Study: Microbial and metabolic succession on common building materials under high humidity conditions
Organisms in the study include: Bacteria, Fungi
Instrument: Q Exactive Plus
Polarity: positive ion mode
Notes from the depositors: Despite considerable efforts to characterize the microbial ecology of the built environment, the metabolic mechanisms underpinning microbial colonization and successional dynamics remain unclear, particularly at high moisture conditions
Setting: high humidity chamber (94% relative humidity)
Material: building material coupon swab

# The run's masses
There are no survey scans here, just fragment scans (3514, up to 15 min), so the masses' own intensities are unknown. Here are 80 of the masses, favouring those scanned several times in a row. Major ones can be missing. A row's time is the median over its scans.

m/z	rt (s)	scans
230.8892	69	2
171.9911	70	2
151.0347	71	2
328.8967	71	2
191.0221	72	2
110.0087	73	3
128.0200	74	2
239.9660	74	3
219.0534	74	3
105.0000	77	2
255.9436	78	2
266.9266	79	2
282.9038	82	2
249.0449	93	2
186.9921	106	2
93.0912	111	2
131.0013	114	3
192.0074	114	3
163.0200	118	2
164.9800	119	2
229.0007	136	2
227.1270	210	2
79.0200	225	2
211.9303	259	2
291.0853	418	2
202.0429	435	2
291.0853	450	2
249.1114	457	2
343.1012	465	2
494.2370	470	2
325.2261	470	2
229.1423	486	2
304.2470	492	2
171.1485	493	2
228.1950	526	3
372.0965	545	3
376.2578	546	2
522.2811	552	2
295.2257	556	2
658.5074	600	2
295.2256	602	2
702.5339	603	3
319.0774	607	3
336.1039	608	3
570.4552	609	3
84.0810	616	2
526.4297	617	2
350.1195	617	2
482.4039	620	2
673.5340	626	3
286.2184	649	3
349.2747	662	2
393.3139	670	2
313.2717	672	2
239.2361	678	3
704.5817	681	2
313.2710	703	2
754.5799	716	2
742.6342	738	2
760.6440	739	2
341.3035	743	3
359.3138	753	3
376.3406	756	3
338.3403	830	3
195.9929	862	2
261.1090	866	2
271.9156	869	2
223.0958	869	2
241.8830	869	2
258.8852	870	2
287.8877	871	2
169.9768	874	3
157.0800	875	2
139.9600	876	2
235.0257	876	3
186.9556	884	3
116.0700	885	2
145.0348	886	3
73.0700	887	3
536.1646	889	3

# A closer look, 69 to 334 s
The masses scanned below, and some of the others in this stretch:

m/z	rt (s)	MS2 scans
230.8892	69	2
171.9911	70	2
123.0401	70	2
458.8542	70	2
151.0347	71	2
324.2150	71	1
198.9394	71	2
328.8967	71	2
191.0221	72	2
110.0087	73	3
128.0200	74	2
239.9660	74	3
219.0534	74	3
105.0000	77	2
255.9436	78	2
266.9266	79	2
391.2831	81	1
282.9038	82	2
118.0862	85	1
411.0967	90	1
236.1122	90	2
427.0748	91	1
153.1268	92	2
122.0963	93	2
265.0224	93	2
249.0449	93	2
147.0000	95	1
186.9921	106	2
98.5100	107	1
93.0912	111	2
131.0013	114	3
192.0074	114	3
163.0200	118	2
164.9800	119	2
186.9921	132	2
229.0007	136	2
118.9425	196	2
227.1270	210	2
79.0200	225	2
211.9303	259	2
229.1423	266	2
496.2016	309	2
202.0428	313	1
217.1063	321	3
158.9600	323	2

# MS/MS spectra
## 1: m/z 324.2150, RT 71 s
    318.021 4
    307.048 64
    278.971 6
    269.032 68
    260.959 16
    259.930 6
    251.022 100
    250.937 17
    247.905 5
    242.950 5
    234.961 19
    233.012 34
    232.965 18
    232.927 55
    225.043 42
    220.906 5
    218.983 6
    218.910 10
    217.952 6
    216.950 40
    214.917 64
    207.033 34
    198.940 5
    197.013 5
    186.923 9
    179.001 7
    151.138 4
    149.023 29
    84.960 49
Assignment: Likely formula C18H26O4 ([M+NH4]+, ion C18H30NO4+). Some main peaks are unassigned, so the spectrum may be mixed.

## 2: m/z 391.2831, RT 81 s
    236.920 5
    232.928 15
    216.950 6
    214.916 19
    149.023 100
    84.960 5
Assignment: Tentatively Diisooctyl phthalate, CC(C)CCCCCOC(=O)c1ccccc1C(=O)OCCCCCC(C)C or a related isomer (C24H38O4, [M+H]+). Likely class: Benzene and substituted derivatives.
Peaks: m/z 149.023 C8H5O3+
Possible structures for C24H38O4 [M+H]+ (probability): Diisooctyl phthalate, CC(C)CCCCCOC(=O)c1ccccc1C(=O)OCCCCCC(C)C, p=6% | Di-n-2-propylpentylphthalate, CCCC(CCC)COC(=O)c1ccccc1C(=O)OCC(CCC)CCC, p=5% | Dioctyl Phthalate, CCCCCCCCOC(=O)c1ccccc1C(=O)OCCCCCCCC, p=4% | not listed, p=85%

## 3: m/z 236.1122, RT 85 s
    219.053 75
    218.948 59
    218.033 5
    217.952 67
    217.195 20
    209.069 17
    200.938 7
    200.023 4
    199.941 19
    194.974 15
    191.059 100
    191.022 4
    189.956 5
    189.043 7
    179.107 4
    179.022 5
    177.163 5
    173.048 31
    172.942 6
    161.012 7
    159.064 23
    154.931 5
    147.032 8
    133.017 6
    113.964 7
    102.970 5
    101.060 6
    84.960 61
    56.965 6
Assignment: Likely formula C9H14O6 ([M+NH4]+, ion C9H18NO6+). Some main peaks are unassigned, so the spectrum may be mixed.

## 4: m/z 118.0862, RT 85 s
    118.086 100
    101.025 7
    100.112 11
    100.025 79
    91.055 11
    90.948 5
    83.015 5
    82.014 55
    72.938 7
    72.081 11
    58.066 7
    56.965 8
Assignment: The ion is C5H12NO2+. Some main peaks are unassigned, so the spectrum may be mixed.

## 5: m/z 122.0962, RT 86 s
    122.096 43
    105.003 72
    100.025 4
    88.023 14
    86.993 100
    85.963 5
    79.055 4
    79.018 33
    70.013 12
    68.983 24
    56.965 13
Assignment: Ion formula probably C8H12N+. A better scan would help confirm this. Some main peaks are unassigned, so the spectrum may be mixed.

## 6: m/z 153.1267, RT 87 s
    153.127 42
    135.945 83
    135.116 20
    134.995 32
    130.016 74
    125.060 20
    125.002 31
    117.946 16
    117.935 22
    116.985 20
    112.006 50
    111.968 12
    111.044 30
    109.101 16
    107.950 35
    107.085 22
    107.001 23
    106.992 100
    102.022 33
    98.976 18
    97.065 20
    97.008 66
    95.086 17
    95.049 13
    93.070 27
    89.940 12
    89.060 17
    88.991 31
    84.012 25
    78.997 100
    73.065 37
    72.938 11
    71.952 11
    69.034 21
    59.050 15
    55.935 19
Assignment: Ion formula probably C10H17O+. A better scan would help confirm this. Some main peaks are unassigned, so the spectrum may be mixed.

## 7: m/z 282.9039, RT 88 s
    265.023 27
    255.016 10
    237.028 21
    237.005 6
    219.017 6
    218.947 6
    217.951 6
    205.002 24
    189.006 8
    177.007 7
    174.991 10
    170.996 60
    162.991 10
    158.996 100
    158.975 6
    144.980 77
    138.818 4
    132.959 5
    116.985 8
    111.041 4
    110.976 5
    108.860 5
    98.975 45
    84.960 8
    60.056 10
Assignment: Reads as inorganic or metal-containing ion. A better scan would help confirm this.

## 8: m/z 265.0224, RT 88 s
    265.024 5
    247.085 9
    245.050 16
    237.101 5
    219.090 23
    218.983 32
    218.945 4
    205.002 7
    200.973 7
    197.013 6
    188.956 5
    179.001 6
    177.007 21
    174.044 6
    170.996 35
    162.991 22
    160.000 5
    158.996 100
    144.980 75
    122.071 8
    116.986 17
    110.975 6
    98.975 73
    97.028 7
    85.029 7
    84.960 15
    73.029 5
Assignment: Reads as calcium adduct ion (CaC7H13O8+).

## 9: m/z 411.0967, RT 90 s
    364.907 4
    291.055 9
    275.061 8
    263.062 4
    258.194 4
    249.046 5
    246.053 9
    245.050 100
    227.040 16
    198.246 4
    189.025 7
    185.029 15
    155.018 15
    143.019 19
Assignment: Ranked ion formulas (unconfirmed): C16H19N4O7S+, score 0.19; C19H20N2NaO5S+, score 0.08.

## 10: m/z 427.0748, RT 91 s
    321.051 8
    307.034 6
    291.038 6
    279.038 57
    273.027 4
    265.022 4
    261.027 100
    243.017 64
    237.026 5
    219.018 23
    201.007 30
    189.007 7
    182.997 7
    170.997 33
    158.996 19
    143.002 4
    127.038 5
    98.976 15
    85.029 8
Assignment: Reads as metal adduct ion.

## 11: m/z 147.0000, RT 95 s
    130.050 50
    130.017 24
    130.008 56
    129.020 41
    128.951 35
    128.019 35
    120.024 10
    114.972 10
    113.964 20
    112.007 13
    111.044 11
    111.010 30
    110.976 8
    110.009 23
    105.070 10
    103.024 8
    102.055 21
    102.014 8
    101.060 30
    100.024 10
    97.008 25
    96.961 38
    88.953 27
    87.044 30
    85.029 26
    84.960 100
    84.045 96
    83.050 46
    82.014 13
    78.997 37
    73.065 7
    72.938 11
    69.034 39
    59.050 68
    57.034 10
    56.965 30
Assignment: Low-mass fragments fit 85.029 C4H5O2+, 69.034 C4H5O+.

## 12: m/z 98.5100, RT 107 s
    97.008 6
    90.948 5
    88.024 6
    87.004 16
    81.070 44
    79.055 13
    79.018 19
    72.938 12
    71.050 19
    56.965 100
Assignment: No annotation.

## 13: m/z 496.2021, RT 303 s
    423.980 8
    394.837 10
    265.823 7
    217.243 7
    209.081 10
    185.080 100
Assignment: Ion formula probably C20H34NO13+.
Peaks: m/z 185.080 C9H13O4+ | m/z 209.081 C11H13O4+
Possible structures for C20H30O13 [M+NH4]+ (probability): COc1cc(OC2OC(COC3OCC(O)C(O)C3O)C(O)C(O)C2O)cc(OC)c1OC, p=12% | not listed, p=88%

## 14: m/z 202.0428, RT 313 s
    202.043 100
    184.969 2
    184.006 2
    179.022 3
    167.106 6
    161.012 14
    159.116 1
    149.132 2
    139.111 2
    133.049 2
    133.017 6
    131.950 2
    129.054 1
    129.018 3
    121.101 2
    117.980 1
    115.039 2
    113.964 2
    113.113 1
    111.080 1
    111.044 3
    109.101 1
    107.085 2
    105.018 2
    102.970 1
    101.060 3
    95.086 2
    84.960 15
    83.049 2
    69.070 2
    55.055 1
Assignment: Low-mass fragments fit 105.018 C3H5O4+.

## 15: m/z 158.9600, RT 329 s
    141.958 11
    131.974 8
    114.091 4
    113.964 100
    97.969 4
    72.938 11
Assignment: Reads as inorganic or metal-containing ion.

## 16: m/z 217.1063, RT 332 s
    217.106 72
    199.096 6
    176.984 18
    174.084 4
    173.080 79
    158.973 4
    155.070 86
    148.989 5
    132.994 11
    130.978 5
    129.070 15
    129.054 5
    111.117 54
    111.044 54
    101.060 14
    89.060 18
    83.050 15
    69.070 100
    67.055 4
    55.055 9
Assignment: Likely formula C10H16O5 ([M+H]+, ion C10H17O5+).
Peaks: m/z 55.055 C4H7+ | m/z 67.055 C5H7+ | m/z 69.070 C5H9+ | m/z 83.050 C5H7O+ | m/z 89.060 C4H9O2+ | m/z 101.060 C5H9O2+ | m/z 111.044 C6H7O2+ | m/z 111.117 C8H15+ | m/z 129.054 C6H9O3+ (loss of C4H8O2) | m/z 155.070 C8H11O3+ (loss of C2H6O2) | m/z 173.080 C8H13O4+ (loss of C2H4O) | m/z 199.096 C10H15O4+ (loss of H2O) | m/z 217.106 C10H17O5+ precursor

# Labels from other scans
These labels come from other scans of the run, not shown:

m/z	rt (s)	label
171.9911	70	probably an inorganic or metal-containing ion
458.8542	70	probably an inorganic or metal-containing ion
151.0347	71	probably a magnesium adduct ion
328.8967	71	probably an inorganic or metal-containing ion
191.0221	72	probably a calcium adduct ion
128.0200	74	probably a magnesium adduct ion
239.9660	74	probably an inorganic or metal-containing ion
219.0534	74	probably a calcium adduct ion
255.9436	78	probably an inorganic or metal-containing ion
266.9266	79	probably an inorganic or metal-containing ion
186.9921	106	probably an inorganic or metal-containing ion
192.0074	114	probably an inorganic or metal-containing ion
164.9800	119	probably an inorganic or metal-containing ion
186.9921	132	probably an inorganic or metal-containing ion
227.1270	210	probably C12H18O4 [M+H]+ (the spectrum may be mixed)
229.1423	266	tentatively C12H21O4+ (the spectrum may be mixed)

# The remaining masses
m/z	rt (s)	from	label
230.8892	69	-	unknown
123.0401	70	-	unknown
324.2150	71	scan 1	probably C18H26O4 [M+NH4]+ (the spectrum may be mixed)
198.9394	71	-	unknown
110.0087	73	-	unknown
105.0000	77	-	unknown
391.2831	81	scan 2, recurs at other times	tentatively Diisooctyl phthalate or an isomer, C24H38O4 [M+H]+, usually a lab contaminant (perhaps background, or a peak's tail)
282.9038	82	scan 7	probably an inorganic or metal-containing ion
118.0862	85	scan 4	probably C5H12NO2+ (the spectrum may be mixed)
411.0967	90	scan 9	unknown
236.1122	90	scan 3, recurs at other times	probably C9H14O6 [M+NH4]+ (the spectrum may be mixed) (perhaps background, or a peak's tail)
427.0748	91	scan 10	probably a metal adduct ion
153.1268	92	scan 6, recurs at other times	tentatively C10H17O+ (the spectrum may be mixed) (perhaps background, or a peak's tail)
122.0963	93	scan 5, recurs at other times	tentatively C8H12N+ (the spectrum may be mixed) (perhaps background, or a peak's tail)
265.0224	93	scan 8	probably a calcium adduct ion
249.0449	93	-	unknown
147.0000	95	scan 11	unknown
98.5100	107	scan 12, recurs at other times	unknown (perhaps background, or a peak's tail)
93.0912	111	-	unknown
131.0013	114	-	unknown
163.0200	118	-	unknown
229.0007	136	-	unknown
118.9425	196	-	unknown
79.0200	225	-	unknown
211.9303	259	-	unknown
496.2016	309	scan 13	tentatively C20H34NO13+
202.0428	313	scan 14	unknown
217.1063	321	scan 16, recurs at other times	probably C10H16O5 [M+H]+ (perhaps background, or a peak's tail)
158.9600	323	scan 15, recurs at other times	probably an inorganic or metal-containing ion (perhaps background, or a peak's tail)